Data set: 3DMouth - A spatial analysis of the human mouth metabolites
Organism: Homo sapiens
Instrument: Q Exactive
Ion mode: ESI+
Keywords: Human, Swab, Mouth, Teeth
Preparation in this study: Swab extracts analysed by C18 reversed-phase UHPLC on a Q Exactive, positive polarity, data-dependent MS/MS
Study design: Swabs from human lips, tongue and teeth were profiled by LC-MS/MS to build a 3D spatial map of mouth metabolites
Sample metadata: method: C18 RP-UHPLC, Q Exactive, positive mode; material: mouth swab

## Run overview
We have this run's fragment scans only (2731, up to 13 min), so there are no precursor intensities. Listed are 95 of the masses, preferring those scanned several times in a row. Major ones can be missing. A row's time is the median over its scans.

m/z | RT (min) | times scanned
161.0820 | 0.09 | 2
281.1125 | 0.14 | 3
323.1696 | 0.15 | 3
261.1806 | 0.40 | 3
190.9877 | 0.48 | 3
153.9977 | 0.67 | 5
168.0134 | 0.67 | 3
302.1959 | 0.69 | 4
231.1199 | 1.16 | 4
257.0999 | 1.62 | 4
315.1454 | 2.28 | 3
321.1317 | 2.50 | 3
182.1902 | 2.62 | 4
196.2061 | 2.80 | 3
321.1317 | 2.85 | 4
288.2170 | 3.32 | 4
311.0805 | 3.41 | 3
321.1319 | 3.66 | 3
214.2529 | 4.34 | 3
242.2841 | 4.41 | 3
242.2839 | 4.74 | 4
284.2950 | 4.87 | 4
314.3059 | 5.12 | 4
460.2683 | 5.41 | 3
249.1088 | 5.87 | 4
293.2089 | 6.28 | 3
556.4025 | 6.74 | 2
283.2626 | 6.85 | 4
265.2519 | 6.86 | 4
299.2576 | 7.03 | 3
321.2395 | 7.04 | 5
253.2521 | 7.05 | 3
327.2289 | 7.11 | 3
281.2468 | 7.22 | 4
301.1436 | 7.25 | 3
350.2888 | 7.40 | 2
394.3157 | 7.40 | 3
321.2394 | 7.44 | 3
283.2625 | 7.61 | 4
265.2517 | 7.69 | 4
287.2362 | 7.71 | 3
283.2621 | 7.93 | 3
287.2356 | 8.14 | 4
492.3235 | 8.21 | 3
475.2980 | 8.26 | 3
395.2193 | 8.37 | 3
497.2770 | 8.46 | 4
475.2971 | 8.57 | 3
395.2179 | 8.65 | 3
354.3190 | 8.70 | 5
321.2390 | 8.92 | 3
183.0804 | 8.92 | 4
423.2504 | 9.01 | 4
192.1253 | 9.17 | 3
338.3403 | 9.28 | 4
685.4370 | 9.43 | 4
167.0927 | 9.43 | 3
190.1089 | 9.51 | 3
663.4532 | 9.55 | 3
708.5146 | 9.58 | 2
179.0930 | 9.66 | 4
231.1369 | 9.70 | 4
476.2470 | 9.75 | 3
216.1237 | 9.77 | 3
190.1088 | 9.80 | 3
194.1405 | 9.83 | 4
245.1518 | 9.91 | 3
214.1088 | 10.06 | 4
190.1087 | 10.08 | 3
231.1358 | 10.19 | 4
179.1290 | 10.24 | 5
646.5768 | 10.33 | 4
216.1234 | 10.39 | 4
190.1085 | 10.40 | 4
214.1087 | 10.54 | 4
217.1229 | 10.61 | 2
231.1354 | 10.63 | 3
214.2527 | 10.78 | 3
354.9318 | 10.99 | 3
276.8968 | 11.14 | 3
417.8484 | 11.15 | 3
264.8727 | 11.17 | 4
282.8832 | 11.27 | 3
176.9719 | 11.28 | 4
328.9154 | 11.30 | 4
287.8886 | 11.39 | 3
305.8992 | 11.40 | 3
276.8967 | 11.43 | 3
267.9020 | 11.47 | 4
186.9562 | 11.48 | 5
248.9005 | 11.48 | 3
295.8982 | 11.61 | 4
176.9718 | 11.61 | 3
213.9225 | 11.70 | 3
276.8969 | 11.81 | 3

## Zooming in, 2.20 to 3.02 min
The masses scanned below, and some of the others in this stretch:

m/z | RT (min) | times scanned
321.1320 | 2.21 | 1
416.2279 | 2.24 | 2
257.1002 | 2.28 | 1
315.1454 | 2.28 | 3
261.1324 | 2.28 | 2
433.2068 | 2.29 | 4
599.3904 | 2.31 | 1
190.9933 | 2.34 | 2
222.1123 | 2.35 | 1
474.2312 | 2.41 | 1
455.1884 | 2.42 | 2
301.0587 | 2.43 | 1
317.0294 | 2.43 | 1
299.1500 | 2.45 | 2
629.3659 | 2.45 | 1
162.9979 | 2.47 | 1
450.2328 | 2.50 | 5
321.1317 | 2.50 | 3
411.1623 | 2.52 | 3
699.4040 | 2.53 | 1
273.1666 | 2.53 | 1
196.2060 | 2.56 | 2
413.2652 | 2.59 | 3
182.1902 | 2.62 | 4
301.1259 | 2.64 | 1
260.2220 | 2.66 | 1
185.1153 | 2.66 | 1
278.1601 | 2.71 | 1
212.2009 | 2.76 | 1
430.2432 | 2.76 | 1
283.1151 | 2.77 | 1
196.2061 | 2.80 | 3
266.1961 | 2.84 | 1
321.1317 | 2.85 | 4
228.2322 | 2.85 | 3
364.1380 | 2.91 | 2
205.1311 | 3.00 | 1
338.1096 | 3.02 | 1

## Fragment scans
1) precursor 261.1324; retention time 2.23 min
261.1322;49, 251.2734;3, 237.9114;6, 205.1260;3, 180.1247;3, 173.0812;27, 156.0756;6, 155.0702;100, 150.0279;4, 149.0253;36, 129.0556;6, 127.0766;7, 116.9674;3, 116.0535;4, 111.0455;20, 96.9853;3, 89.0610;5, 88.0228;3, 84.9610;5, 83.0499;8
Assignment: Probably not a sample metabolite as such: magnesium adduct ion, MgC12H19N3O2+.

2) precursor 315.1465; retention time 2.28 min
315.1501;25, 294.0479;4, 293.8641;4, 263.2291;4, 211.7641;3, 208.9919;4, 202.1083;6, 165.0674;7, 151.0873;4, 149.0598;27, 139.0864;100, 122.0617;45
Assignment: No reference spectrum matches. Tentative formulas, best first: C16H19N4O3+, score 0.37.

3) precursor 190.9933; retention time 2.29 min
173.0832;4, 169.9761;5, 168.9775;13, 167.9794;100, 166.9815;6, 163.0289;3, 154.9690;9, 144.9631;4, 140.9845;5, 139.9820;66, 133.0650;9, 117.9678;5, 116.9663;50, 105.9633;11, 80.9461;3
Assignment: Likely inorganic or metal-containing ion.

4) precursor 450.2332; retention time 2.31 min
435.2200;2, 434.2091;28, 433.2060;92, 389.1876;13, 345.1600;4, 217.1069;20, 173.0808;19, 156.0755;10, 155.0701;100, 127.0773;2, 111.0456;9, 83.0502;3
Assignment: Likely 1,4,7,14,17,20-hexaoxacyclohexacosane-8,13,21,26-tetrone, O=C1CCCCC(=O)OCCOCCOC(=O)CCCCC(=O)OCCOCCO1 (C20H32O10, [M+NH4]+). Class: Carboxylic acids and derivatives.
Assigned peaks:
111.0456 = C6H7O2+
155.0701 = C8H11O3+
173.0808 = C8H13O4+
217.1069 = C10H17O5+
433.2060 = C20H33O10+
Possible structures for C20H32O10 [M+NH4]+ (probability):
1,4,7,14,17,20-hexaoxacyclohexacosane-8,13,21,26-tetrone, O=C1CCCCC(=O)OCCOCCOC(=O)CCCCC(=O)OCCOCCO1: 74%
not listed: 26%

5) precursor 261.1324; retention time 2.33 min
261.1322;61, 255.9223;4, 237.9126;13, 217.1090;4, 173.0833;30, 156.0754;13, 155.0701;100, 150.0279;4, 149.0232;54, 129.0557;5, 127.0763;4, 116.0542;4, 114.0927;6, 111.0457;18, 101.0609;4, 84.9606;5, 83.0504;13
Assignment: Probably not a sample metabolite as such: magnesium adduct ion, MgC12H19N3O2+.

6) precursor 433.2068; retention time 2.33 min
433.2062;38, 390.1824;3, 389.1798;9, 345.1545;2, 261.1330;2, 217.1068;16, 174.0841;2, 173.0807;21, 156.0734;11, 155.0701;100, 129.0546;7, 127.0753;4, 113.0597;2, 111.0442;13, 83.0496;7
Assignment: [M+H]+ of C20H32O10; best candidate, uncertain: 1,4,7,14,17,20-hexaoxacyclohexacosane-8,13,21,26-tetrone, O=C1CCCCC(=O)OCCOCCOC(=O)CCCCC(=O)OCCOCCO1. Class: Carboxylic acids and derivatives.
Assigned peaks:
83.0496 = C5H7O+
111.0442 = C6H7O2+
127.0753 = C7H11O2+
129.0546 = C6H9O3+
155.0701 = C8H11O3+
173.0807 = C8H13O4+
217.1068 = C10H17O5+
389.1798 = C18H29O9+
433.2062 = C20H33O10+ (precursor)
Possible structures for C20H32O10 [M+H]+ (probability):
1,4,7,14,17,20-hexaoxacyclohexacosane-8,13,21,26-tetrone, O=C1CCCCC(=O)OCCOCCOC(=O)CCCCC(=O)OCCOCCO1: 67%
not listed: 33%

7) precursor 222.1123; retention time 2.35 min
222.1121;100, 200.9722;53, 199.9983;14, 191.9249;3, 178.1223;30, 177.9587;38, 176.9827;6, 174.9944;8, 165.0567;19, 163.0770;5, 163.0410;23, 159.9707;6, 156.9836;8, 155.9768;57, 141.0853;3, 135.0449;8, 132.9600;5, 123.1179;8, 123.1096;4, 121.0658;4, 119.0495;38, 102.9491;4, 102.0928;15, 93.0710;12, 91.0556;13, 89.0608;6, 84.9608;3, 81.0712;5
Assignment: The ion is C12H16NO3+.

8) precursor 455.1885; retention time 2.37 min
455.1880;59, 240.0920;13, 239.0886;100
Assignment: Ion formula probably C20H32NaO10+. This ion alone may not settle the call.

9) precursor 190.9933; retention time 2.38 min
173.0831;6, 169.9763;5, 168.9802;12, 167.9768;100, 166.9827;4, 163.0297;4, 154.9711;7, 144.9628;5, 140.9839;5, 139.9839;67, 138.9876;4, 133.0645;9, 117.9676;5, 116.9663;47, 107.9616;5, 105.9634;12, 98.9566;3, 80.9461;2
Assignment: Likely inorganic or metal-containing ion.

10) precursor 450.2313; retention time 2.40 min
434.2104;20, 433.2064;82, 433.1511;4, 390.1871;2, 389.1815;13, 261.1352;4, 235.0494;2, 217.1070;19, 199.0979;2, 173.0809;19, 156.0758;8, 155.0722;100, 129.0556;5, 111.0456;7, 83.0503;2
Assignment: Likely 1,4,7,14,17,20-hexaoxacyclohexacosane-8,13,21,26-tetrone, O=C1CCCCC(=O)OCCOCCOC(=O)CCCCC(=O)OCCOCCO1 (C20H32O10, [M+NH4]+). Class: Carboxylic acids and derivatives.
Assigned peaks:
111.0456 = C6H7O2+
129.0556 = C6H9O3+
155.0722 = C8H11O3+
173.0809 = C8H13O4+
217.1070 = C10H17O5+
389.1815 = C18H29O9+
433.2064 = C20H33O10+
Possible structures for C20H32O10 [M+NH4]+ (probability):
1,4,7,14,17,20-hexaoxacyclohexacosane-8,13,21,26-tetrone, O=C1CCCCC(=O)OCCOCCOC(=O)CCCCC(=O)OCCOCCO1: 73%
not listed: 27%

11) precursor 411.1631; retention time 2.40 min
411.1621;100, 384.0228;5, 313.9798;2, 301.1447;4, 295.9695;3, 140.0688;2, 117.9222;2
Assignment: The ion is C18H28NaO9+. This ion alone may not settle the call.

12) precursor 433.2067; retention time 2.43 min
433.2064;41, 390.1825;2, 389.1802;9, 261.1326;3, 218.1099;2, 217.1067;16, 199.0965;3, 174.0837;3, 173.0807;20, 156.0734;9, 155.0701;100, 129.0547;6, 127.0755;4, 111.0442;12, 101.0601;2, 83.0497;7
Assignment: [M+H]+ of C20H32O10; best candidate, uncertain: 1,4,7,14,17,20-hexaoxacyclohexacosane-8,13,21,26-tetrone, O=C1CCCCC(=O)OCCOCCOC(=O)CCCCC(=O)OCCOCCO1.
Assigned peaks:
83.0497 = C5H7O+
111.0442 = C6H7O2+
129.0547 = C6H9O3+
155.0701 = C8H11O3+
173.0807 = C8H13O4+
217.1067 = C10H17O5+
389.1802 = C18H29O9+
433.2064 = C20H33O10+ (precursor)
Possible structures for C20H32O10 [M+H]+ (probability):
1,4,7,14,17,20-hexaoxacyclohexacosane-8,13,21,26-tetrone, O=C1CCCCC(=O)OCCOCCOC(=O)CCCCC(=O)OCCOCCO1: 67%
not listed: 33%

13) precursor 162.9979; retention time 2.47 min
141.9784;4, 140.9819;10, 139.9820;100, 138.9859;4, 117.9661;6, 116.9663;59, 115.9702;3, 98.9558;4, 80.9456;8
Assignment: Likely inorganic or metal-containing ion.

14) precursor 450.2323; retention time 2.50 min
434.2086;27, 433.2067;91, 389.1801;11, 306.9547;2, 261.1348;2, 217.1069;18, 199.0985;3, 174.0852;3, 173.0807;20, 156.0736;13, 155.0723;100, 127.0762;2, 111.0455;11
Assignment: Likely 1,4,7,14,17,20-hexaoxacyclohexacosane-8,13,21,26-tetrone, O=C1CCCCC(=O)OCCOCCOC(=O)CCCCC(=O)OCCOCCO1 (C20H32O10, [M+NH4]+).
Assigned peaks:
111.0455 = C6H7O2+
155.0723 = C8H11O3+
173.0807 = C8H13O4+
217.1069 = C10H17O5+
389.1801 = C18H29O9+
433.2067 = C20H33O10+
Possible structures for C20H32O10 [M+NH4]+ (probability):
1,4,7,14,17,20-hexaoxacyclohexacosane-8,13,21,26-tetrone, O=C1CCCCC(=O)OCCOCCOC(=O)CCCCC(=O)OCCOCCO1: 74%
not listed: 26%

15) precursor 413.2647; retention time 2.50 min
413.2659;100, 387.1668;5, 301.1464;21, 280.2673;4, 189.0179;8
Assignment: Ion formula probably C24H38NaO4+.

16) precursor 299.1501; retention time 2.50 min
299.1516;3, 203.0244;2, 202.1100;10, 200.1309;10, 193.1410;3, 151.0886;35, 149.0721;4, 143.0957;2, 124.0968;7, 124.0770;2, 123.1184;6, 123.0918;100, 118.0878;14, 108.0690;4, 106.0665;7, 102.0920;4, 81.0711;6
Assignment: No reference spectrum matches. Tentative formulas, best first: C16H19N4O2+, score 0.89. Top candidate: [M+H]+ of C16H18N4O2. Under C16H19N4O2+: assigned ions: 151.0886 C8H11N2O+, 123.1184 C9H15+, 123.0918 C7H11N2+, 118.0878 C5H12NO2+, 106.0665 C7H8N+, 102.0920 C5H12NO+, 81.0711 C6H9+.

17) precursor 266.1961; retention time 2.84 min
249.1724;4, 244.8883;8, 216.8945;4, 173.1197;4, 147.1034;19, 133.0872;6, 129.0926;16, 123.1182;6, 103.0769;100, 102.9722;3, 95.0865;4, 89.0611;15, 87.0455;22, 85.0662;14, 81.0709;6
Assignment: Likely formula C12H24O5 ([M+NH4]+, ion C12H28NO5+). Class: Organooxygen compounds.
Assigned peaks:
81.0709 = C6H9+
85.0662 = C5H9O+
87.0455 = C4H7O2+
89.0611 = C4H9O2+
103.0769 = C5H11O2+
123.1182 = C9H15+
129.0926 = C7H13O2+
133.0872 = C6H13O3+
147.1034 = C7H15O3+
Possible structures for C12H24O5 [M+NH4]+ (probability):
3-[2-[2-[2-(2-methoxyethoxy)ethoxy]ethoxy]ethoxy]prop-1-ene, C=CCOCCOCCOCCOCCOC: 13%
not listed: 87%

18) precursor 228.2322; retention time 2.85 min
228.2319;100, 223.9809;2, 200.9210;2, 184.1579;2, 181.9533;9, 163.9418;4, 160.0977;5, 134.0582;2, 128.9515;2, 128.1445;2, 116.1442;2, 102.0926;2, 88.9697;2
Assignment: Ion formula probably C14H30NO+. A better scan would help confirm this.

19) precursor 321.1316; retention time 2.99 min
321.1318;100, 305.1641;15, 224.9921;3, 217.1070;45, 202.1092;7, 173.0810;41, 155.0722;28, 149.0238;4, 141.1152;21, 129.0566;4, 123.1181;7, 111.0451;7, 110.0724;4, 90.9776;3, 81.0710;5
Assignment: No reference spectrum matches. No formula scored well. Low-mass fragments fit 123.1181 C9H15+, 81.0710 C6H9+.

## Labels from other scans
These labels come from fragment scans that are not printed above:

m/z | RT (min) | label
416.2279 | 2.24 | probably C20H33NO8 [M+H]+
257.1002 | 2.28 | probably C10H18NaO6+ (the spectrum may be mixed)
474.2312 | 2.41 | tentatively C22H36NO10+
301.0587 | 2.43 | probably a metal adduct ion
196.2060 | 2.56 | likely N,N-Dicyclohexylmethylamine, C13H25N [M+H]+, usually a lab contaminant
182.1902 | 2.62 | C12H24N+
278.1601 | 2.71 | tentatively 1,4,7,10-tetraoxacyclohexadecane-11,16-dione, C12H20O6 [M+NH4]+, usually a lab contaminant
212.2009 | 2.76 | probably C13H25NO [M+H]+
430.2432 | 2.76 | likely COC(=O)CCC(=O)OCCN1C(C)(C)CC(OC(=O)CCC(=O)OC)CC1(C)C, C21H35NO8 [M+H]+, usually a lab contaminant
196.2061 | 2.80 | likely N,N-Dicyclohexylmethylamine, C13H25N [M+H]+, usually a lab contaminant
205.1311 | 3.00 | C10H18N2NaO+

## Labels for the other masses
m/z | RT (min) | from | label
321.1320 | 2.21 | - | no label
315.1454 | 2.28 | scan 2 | no label
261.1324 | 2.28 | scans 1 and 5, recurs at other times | probably a magnesium adduct ion (perhaps background, or a peak's tail)
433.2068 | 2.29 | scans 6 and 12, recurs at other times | tentatively 1,4,7,14,17,20-hexaoxacyclohexacosane-8,13,21,26-tetrone, C20H32O10 [M+H]+, usually a lab contaminant (perhaps background, or a peak's tail)
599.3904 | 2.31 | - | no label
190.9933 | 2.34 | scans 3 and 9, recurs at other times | probably an inorganic or metal-containing ion (perhaps background, or a peak's tail)
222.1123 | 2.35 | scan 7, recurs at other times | probably C12H16NO3+ (perhaps background, or a peak's tail)
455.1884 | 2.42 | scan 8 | tentatively C20H32NaO10+
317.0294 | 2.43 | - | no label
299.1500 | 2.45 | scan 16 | no label
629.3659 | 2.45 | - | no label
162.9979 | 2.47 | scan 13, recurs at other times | probably an inorganic or metal-containing ion (perhaps background, or a peak's tail)
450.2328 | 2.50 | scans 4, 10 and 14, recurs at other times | likely 1,4,7,14,17,20-hexaoxacyclohexacosane-8,13,21,26-tetrone, C20H32O10 [M+NH4]+, usually a lab contaminant (perhaps background, or a peak's tail)
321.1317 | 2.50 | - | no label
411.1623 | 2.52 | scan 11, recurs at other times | probably C18H28NaO9+ (perhaps background, or a peak's tail)
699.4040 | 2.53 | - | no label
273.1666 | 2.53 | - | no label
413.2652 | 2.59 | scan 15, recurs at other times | tentatively C24H38NaO4+ (perhaps background, or a peak's tail)
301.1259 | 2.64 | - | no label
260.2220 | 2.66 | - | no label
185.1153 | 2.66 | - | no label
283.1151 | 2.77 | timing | probably [M+Na]+ of the molecule that gives 278.1601 (tentatively 1,4,7,10-tetraoxacyclohexadecane-11,16-dione), usually a lab contaminant
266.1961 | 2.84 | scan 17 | probably C12H24O5 [M+NH4]+
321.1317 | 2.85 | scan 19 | no label
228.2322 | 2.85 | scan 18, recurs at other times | tentatively C14H30NO+ (perhaps background, or a peak's tail)
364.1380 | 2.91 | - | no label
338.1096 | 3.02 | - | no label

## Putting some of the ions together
- At 2.71 min, 2 masses probably come from one molecule, tentatively 1,4,7,10-tetraoxacyclohexadecane-11,16-dione (C12H20O6), usually a lab contaminant: 278.1601 [M+NH4]+ and 283.1151 [M+Na]+.